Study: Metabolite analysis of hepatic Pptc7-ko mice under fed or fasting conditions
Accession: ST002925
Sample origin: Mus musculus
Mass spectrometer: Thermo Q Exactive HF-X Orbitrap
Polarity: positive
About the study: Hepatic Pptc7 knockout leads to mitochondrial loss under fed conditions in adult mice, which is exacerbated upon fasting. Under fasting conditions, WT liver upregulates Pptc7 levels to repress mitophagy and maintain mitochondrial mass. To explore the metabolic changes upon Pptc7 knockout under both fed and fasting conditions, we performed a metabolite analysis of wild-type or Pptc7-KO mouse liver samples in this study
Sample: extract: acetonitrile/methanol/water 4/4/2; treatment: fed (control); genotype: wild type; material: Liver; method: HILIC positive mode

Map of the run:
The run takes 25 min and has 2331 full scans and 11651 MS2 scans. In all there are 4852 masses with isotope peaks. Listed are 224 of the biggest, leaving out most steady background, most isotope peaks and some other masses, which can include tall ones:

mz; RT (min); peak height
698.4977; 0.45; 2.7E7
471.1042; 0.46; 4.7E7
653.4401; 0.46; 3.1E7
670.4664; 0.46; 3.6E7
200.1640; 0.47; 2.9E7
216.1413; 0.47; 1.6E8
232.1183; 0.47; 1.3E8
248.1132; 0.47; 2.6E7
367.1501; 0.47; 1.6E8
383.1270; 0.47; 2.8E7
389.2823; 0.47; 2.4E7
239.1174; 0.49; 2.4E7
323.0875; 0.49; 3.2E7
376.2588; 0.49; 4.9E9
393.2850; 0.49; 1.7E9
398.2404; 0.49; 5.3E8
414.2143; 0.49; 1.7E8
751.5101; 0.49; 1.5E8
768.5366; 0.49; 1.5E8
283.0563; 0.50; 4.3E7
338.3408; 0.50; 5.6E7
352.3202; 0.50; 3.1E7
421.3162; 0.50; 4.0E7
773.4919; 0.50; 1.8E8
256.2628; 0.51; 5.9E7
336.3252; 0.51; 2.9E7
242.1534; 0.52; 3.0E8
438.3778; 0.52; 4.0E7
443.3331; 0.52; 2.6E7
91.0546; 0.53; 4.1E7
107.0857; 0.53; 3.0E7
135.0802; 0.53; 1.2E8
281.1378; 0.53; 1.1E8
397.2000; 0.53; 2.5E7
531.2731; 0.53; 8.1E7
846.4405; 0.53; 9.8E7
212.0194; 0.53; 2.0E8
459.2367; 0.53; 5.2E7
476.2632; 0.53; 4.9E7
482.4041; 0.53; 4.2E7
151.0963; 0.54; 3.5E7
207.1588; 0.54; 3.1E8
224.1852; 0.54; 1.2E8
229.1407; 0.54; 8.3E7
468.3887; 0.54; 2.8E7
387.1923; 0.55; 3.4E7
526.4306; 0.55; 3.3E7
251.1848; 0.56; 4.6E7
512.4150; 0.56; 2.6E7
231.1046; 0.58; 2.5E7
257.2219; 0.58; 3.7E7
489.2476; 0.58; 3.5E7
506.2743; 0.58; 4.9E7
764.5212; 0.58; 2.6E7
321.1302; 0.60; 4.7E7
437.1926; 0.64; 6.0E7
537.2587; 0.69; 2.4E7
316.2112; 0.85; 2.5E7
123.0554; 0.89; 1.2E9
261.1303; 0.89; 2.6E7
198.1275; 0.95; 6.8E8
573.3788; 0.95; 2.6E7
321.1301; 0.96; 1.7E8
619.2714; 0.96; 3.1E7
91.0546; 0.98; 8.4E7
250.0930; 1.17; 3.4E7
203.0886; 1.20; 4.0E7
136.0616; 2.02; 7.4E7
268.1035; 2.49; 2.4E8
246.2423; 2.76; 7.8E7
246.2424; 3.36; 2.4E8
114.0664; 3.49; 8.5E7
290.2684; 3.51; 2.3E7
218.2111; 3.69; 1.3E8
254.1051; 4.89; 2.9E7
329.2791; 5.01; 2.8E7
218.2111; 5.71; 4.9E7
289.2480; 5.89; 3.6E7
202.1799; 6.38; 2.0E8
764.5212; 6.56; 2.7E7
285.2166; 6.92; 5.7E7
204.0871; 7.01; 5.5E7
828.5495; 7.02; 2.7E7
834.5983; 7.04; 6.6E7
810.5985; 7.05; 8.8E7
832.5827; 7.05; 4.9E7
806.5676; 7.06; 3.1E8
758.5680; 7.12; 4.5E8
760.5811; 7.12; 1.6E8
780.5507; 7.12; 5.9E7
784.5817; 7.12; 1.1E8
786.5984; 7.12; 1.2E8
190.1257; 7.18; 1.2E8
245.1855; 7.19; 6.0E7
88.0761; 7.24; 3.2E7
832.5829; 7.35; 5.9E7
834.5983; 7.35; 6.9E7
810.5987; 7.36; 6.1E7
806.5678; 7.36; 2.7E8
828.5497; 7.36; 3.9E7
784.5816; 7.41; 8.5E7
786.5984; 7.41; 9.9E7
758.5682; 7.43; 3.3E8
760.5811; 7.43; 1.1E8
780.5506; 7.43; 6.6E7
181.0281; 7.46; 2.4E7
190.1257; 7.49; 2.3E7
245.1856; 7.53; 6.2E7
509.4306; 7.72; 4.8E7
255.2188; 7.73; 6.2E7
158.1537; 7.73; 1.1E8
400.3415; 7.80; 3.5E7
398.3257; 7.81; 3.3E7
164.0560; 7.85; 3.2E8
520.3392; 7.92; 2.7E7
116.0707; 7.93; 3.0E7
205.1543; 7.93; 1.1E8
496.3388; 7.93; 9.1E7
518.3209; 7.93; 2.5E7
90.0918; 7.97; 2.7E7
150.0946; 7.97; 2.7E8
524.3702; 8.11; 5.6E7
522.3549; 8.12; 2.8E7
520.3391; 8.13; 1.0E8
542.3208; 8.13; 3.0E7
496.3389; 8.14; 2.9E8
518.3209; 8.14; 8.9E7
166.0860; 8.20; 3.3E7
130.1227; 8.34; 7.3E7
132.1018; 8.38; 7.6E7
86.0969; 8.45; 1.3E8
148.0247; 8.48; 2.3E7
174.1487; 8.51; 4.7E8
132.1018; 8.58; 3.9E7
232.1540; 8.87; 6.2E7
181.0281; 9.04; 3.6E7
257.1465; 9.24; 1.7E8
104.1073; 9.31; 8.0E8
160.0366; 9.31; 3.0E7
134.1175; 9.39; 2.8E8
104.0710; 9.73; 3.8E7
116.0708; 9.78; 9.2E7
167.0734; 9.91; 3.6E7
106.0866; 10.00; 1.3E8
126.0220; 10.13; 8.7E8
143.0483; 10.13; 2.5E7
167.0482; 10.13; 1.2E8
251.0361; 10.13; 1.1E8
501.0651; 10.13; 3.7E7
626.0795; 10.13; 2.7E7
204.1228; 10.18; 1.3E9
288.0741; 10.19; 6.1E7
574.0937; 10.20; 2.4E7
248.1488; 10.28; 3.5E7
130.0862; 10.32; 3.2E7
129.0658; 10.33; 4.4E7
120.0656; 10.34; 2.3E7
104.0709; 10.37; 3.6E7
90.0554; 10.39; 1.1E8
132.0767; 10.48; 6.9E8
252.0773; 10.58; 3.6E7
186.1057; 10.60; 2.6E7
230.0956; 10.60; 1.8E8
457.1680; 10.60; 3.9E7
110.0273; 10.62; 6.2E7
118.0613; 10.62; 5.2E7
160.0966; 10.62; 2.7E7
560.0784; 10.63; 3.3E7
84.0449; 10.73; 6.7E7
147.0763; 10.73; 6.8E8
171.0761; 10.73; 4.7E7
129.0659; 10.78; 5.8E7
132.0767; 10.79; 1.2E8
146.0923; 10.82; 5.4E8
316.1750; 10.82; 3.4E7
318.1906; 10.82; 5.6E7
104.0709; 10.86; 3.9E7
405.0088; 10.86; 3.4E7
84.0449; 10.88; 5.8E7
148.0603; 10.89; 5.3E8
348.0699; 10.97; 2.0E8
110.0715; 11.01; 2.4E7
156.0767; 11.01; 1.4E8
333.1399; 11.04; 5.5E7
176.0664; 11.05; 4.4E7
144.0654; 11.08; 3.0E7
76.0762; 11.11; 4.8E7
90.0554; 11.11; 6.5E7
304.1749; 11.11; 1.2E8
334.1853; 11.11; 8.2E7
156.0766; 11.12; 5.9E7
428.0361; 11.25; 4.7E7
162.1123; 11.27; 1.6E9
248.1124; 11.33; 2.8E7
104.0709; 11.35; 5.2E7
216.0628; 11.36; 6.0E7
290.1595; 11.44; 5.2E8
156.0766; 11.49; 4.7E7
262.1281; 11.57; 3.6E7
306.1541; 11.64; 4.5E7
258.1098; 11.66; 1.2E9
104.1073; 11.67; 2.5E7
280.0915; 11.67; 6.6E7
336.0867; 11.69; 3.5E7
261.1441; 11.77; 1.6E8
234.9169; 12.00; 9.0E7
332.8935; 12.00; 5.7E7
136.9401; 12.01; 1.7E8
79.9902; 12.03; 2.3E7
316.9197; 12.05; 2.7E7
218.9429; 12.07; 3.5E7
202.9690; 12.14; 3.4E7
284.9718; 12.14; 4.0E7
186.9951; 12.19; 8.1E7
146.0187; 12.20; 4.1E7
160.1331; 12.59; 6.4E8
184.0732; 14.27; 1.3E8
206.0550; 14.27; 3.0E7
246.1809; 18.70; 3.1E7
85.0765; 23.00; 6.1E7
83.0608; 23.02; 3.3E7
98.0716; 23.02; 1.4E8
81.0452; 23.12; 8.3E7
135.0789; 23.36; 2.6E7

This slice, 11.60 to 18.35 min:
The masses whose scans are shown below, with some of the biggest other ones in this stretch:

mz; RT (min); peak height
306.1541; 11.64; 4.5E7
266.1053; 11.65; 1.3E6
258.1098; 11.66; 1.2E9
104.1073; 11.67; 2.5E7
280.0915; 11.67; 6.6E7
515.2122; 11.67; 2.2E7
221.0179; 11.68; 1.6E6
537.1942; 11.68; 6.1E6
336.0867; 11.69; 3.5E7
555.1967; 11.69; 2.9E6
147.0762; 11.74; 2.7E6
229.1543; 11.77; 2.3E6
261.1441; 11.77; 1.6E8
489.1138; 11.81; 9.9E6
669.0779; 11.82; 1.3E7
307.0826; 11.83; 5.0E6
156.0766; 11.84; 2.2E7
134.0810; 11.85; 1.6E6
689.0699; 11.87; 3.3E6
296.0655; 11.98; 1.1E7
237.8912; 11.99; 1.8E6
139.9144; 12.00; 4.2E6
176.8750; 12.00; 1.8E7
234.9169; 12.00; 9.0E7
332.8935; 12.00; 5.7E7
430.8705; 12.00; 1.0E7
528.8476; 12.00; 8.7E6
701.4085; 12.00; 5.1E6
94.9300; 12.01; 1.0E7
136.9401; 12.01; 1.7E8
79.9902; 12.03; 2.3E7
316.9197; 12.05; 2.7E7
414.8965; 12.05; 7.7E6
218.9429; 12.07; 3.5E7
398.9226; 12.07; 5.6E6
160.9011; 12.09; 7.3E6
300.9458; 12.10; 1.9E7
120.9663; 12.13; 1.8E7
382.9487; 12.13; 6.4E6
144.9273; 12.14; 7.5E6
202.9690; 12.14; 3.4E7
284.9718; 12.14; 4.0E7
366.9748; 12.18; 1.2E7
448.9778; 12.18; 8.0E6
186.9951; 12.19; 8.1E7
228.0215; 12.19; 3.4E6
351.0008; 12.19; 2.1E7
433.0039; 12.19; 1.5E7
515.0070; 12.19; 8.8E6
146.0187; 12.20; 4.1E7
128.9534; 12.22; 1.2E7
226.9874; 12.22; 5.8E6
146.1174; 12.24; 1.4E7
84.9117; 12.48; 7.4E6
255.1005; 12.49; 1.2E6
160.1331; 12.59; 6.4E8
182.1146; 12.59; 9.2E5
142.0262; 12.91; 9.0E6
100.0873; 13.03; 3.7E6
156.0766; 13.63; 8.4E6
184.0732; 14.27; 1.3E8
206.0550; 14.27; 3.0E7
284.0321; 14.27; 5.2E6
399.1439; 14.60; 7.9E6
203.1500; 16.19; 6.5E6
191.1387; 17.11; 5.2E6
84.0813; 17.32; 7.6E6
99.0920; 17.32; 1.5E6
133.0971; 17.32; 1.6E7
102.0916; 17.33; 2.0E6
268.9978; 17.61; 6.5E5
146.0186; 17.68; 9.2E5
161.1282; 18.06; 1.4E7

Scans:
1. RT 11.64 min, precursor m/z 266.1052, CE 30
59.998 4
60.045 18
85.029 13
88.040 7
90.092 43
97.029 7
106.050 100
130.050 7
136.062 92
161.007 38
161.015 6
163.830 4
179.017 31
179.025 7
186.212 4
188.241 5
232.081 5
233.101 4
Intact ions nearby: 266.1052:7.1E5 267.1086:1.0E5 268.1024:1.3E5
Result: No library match. Formula: undetermined. By mass alone: 136.062 C5H6N5+, 106.050 C3H8NO3+, 90.092 C4H12NO+, 88.040 C3H6NO2+, 85.029 C4H5O2+. Possible markers: 136.062 (protonated adenine).

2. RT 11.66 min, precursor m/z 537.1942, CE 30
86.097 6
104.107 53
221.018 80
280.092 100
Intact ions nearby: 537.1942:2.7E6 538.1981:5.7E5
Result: The ion is C16H40N2NaO12P2+. (p = 0.97) Class: Glycerophospholipids.

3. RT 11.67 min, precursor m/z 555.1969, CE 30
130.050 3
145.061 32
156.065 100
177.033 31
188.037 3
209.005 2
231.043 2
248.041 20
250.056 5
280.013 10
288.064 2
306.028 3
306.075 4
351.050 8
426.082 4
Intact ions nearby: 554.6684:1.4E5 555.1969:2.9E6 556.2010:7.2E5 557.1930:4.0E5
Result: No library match. Formula: undetermined. By mass alone: 156.065 C7H10NO3+, 145.061 C5H9N2O3+.

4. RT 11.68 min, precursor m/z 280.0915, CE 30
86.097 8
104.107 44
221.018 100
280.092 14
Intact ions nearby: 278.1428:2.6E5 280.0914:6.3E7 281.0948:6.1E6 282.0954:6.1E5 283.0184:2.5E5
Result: Best structure, with high confidence: Glycero-3-phosphocholine, C[N+](C)(C)CCOP(=O)([O-])OCC(O)CO (C8H20NO6P, [M+Na]+). (p = 0.98). Class: Glycerophospholipids.
Ranked candidates for C8H20NO6P [M+Na]+: Glycero-3-phosphocholine, C[N+](C)(C)CCOP(=O)([O-])OCC(O)CO (98%) | not listed (2%)

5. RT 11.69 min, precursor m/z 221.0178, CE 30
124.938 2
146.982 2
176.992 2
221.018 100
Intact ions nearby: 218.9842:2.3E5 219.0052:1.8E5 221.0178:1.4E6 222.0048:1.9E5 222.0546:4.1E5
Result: Appears at about the same time as scan 4, whose fragments include this mass, so it may be a piece broken off in the ion source. From this scan alone: The ion is C5H11NaO6P+. Possibly formed in the source. (p = 0.98)

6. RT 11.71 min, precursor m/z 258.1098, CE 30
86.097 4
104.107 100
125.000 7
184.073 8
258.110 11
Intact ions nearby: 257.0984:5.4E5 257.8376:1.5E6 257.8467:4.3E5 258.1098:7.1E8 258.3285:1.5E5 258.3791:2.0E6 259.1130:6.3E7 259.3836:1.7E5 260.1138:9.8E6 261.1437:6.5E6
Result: Elutes with scan 4, and together they fit one molecule, C8H20NO6P, as [M+Na]+ there and [M+H]+ here. [M+H]+, C8H20NO6P, C[N+](C)(C)CCOP(=O)([O-])OCC(O)CO, Glycero-3-phosphocholine [level 2]

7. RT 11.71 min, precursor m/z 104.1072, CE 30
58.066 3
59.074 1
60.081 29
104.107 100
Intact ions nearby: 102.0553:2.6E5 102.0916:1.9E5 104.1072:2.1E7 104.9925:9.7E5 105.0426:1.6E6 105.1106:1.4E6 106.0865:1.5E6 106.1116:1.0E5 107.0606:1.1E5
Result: Appears at about the same time as scan 4, whose fragments include this mass, so it may be a piece broken off in the ion source. From this scan alone: Best structure, with high confidence: Choline, C[N+](C)(C)CCO (C5H14NO, [M]+). (p = 0.93).
Ranked candidates for C5H14NO [M]+: Choline, C[N+](C)(C)CCO (93%) | not listed (7%)

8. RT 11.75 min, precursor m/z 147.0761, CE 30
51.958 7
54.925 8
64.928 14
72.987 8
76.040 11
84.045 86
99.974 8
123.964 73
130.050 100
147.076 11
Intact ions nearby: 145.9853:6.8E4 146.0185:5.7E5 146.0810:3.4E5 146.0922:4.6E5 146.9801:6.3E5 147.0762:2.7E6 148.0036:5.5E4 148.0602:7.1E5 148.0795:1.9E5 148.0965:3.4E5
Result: Likely Glutamine, NC(=O)CCC(N)C(=O)O (C5H10N2O3, [M+H]+). A better scan would help confirm this. (p = 0.83).
Ranked candidates for C5H10N2O3 [M+H]+: Glutamine, NC(=O)CCC(N)C(=O)O (83%) | not listed (17%)

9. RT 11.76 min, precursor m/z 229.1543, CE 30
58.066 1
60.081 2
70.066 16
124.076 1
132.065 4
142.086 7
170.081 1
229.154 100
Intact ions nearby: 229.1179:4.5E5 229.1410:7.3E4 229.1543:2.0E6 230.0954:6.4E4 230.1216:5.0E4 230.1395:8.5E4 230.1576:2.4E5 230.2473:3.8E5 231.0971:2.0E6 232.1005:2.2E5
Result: The ion is C11H21N2O3+. (p = 0.99)

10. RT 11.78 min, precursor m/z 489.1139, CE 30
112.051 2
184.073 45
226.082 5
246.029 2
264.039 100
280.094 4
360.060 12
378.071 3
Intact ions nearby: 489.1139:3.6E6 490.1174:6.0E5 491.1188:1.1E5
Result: C14H27N4O11P2, seen as [M]+. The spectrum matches Citicoline, C(COP(=O)(O)OP(=O)(O)OCC1OC(n2ccc(N)nc2=O)C(O)C1O)[N+](C)(C)C (MSI level 2).

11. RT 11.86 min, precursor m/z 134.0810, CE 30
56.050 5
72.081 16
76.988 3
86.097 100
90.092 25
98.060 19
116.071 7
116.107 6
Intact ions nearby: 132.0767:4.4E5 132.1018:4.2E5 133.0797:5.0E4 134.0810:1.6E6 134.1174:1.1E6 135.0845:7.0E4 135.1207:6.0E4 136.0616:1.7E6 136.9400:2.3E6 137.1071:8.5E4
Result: Likely formula C5H11NO3 ([M+H]+, ion C5H12NO3+).

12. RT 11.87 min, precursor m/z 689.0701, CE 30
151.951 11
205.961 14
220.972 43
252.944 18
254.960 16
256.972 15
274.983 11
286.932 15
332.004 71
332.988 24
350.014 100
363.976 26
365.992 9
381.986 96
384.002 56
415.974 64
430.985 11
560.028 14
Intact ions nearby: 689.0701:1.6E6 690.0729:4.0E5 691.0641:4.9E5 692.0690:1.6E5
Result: Reads as inorganic or metal-containing ion. (p = 0.80)

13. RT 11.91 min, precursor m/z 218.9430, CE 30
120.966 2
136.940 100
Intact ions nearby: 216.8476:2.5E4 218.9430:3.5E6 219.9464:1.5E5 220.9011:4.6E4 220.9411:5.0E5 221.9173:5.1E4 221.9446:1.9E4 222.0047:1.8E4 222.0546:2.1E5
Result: Reads as salt cluster ion (C2H6O6PNaK+). (p = 0.97)

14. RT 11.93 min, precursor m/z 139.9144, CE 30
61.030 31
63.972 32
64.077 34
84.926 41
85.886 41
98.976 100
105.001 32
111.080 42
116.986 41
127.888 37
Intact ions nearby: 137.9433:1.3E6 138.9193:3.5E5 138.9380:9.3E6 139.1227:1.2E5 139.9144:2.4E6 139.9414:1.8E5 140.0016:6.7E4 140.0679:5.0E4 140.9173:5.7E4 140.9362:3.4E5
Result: Reads as inorganic or metal-containing ion. (p = 0.65)

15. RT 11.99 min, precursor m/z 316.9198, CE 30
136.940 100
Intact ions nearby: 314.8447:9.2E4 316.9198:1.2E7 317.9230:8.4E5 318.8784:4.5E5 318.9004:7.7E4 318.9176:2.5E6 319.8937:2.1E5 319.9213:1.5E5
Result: Reads as salt cluster ion (C4H9O8PNaK2+). (p = 0.95)

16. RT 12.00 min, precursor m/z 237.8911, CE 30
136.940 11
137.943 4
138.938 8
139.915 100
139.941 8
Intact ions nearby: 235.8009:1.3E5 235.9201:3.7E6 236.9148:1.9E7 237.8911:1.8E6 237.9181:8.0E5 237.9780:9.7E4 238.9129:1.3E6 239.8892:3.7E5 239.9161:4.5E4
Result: Reads as inorganic or metal-containing ion. (p = 0.80)

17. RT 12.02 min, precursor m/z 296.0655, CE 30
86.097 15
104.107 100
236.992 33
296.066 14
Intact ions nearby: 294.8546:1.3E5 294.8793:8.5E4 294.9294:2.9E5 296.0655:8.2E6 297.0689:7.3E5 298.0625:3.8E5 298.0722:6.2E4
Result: Best structure, with high confidence: Glycero-3-phosphocholine, C[N+](C)(C)CCOP(=O)([O-])OCC(O)CO (C8H20NO6P, [M+K]+). (p = 0.95).
Ranked candidates for C8H20NO6P [M+K]+: Glycero-3-phosphocholine, C[N+](C)(C)CCOP(=O)([O-])OCC(O)CO (95%) | not listed (5%)

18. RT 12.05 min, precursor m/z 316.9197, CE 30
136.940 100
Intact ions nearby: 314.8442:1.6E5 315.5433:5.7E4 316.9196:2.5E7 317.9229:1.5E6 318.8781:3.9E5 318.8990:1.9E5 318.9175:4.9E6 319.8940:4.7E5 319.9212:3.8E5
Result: Reads as salt cluster ion (C4H9O8PNaK2+). (p = 0.95)

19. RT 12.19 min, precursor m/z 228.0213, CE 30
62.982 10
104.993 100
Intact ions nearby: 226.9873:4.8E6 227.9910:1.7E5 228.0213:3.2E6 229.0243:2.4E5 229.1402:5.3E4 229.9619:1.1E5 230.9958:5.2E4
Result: Reads as salt cluster ion (C6H9NO4Na3+). (p = 0.97)

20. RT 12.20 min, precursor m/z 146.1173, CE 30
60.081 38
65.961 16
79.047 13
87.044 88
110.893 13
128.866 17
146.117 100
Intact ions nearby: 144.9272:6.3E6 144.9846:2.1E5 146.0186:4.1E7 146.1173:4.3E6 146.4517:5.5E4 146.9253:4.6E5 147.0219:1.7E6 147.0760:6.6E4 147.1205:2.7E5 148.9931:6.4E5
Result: The ion is C7H16NO2+. (p = 1.00)

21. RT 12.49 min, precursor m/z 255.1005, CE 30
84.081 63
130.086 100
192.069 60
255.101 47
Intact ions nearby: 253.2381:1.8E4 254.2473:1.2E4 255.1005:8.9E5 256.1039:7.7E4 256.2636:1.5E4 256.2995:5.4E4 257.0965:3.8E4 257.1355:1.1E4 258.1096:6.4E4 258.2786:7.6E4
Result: Likely formula C8H18N2O5S ([M+H]+, ion C8H19N2O5S+). (p = 0.99).
Ranked candidates for C8H18N2O5S [M+H]+: NC(CCCCNCCS(=O)(=O)O)C(=O)O (in silico) (23%) | not listed (77%)

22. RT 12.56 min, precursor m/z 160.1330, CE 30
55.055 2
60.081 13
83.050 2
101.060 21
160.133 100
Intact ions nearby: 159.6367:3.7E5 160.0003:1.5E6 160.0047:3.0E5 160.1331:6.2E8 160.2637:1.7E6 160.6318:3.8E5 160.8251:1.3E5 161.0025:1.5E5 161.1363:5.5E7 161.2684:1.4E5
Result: The ion is C8H18NO2+. (p = 1.00)

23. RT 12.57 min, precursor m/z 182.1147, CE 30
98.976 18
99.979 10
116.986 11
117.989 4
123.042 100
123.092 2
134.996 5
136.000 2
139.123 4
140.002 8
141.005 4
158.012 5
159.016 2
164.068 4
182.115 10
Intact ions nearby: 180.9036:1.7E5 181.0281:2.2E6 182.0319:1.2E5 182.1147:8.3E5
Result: The ion is C8H17NNaO2+. This ion alone may not settle the call. (p = 0.98)

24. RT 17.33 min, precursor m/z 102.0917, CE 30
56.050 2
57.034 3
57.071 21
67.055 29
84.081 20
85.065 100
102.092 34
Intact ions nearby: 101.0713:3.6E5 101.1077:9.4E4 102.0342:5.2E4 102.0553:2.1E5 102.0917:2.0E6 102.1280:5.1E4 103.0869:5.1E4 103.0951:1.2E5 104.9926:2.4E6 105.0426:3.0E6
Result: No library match. Formula: undetermined. Precursor loses NH3 to 85.065, H2O to 84.081, H2O + NH3 to 67.055, CH3NO to 57.071. By mass alone: 85.065 C5H9O+, 84.081 C5H10N+. Possible markers: 84.081 (lysine or pipecolate immonium).

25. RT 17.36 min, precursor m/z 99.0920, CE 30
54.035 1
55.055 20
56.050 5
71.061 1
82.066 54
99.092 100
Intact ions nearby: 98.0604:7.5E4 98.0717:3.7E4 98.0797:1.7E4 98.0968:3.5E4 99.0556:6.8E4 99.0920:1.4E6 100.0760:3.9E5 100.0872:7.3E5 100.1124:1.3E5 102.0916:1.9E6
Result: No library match. Formula: undetermined. Precursor loses NH3 to 82.066. By mass alone: 82.066 C5H8N+.

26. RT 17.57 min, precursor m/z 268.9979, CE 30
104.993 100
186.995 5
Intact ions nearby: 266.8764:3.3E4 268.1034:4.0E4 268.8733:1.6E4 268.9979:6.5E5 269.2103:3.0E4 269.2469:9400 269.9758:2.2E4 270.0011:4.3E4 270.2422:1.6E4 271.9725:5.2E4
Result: Reads as salt cluster ion (C6H9O6Na4+). (p = 0.97)

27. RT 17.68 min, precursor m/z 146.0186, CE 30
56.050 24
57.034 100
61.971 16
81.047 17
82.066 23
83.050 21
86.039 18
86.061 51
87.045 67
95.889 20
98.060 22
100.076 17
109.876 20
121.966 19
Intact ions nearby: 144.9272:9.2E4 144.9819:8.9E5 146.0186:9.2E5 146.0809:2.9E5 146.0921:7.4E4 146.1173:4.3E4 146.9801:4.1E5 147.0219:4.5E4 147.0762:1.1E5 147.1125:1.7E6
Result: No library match. Formula: undetermined.

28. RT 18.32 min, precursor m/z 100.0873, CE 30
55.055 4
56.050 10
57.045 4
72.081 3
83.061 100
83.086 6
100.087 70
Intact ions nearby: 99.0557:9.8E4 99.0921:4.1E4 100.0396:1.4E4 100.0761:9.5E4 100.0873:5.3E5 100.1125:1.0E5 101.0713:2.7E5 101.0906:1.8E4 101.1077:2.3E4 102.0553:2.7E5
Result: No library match. Formula: undetermined. Precursor loses NH3 to 83.061. By mass alone: 83.086 C6H11+, 83.061 C4H7N2+.

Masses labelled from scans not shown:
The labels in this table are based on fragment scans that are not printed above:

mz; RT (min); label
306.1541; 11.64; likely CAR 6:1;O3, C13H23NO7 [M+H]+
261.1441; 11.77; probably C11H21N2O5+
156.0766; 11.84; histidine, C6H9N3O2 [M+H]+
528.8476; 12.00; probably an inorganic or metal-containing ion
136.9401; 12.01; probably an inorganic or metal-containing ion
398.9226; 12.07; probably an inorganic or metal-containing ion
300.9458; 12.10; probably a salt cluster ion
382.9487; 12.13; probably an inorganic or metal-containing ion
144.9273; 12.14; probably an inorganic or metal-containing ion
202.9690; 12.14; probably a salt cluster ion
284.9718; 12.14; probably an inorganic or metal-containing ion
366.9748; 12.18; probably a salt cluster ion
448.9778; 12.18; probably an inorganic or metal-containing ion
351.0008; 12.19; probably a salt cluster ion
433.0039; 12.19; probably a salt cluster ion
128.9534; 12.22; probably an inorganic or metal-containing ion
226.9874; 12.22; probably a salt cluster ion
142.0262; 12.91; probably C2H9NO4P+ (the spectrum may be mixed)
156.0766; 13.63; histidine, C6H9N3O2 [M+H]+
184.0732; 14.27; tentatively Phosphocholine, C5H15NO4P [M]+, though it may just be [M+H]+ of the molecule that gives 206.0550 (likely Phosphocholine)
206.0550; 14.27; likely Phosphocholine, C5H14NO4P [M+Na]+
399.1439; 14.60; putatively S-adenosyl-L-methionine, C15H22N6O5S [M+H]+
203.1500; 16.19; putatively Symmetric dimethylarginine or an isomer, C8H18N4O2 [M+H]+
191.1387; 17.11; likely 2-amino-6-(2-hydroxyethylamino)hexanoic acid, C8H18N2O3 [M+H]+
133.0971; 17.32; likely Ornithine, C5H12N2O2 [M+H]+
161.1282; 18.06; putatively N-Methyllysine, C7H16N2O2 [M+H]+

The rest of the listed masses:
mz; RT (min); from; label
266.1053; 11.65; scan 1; unlabelled
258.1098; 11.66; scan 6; putatively Glycero-3-phosphocholine, C8H20NO6P [M+H]+
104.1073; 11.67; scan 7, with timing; Choline, C5H14NO [M]+, though it may just be an in-source fragment of the molecule that gives 258.1098 (putatively Glycero-3-phosphocholine)
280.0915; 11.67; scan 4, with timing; probably [M+Na]+ of the molecule that gives 258.1098 (putatively Glycero-3-phosphocholine)
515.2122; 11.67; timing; probably [2M+H]+ of the molecule that gives 258.1098 (putatively Glycero-3-phosphocholine)
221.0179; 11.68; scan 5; probably C5H11NaO6P+
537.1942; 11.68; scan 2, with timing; probably [2M+Na]+ of the molecule that gives 258.1098 (putatively Glycero-3-phosphocholine)
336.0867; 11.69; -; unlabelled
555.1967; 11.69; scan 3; unlabelled
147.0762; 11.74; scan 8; likely Glutamine, C5H10N2O3 [M+H]+
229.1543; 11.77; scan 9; C11H21N2O3+
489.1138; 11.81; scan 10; putatively Citicoline, C14H27N4O11P2 [M]+
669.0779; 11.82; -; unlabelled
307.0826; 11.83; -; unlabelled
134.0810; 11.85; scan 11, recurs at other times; probably C5H11NO3 [M+H]+ (perhaps background, or a peak's tail)
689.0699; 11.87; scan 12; probably an inorganic or metal-containing ion
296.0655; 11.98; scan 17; Glycero-3-phosphocholine, C8H20NO6P [M+K]+
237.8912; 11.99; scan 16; probably an inorganic or metal-containing ion
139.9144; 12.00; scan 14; probably an inorganic or metal-containing ion
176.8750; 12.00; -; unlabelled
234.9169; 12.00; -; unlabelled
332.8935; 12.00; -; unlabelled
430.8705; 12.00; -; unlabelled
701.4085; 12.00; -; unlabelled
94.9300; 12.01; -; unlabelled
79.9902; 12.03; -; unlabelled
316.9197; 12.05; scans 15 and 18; probably a salt cluster ion
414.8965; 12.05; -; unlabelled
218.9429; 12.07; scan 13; probably a salt cluster ion
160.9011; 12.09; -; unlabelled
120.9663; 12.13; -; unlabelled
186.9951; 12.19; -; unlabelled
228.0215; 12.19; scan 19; probably a salt cluster ion
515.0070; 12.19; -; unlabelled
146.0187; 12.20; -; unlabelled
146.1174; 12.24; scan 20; C7H16NO2+
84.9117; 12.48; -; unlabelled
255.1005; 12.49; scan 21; probably C8H18N2O5S [M+H]+
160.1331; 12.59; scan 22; C8H18NO2+
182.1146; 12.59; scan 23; probably C8H17NNaO2+
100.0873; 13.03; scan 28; unlabelled
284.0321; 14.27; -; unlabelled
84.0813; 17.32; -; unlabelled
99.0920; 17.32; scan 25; unlabelled
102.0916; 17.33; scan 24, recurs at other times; unlabelled (perhaps background, or a peak's tail)
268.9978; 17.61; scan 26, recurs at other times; probably a salt cluster ion (perhaps background, or a peak's tail)
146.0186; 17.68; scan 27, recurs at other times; unlabelled (perhaps background, or a peak's tail)

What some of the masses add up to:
- At 11.66 min, 4 masses probably come from one molecule, putatively Glycero-3-phosphocholine (C8H20NO6P): 258.1098 [M+H]+, 280.0915 [M+Na]+, 515.2122 [2M+H]+ and 537.1942 [2M+Na]+.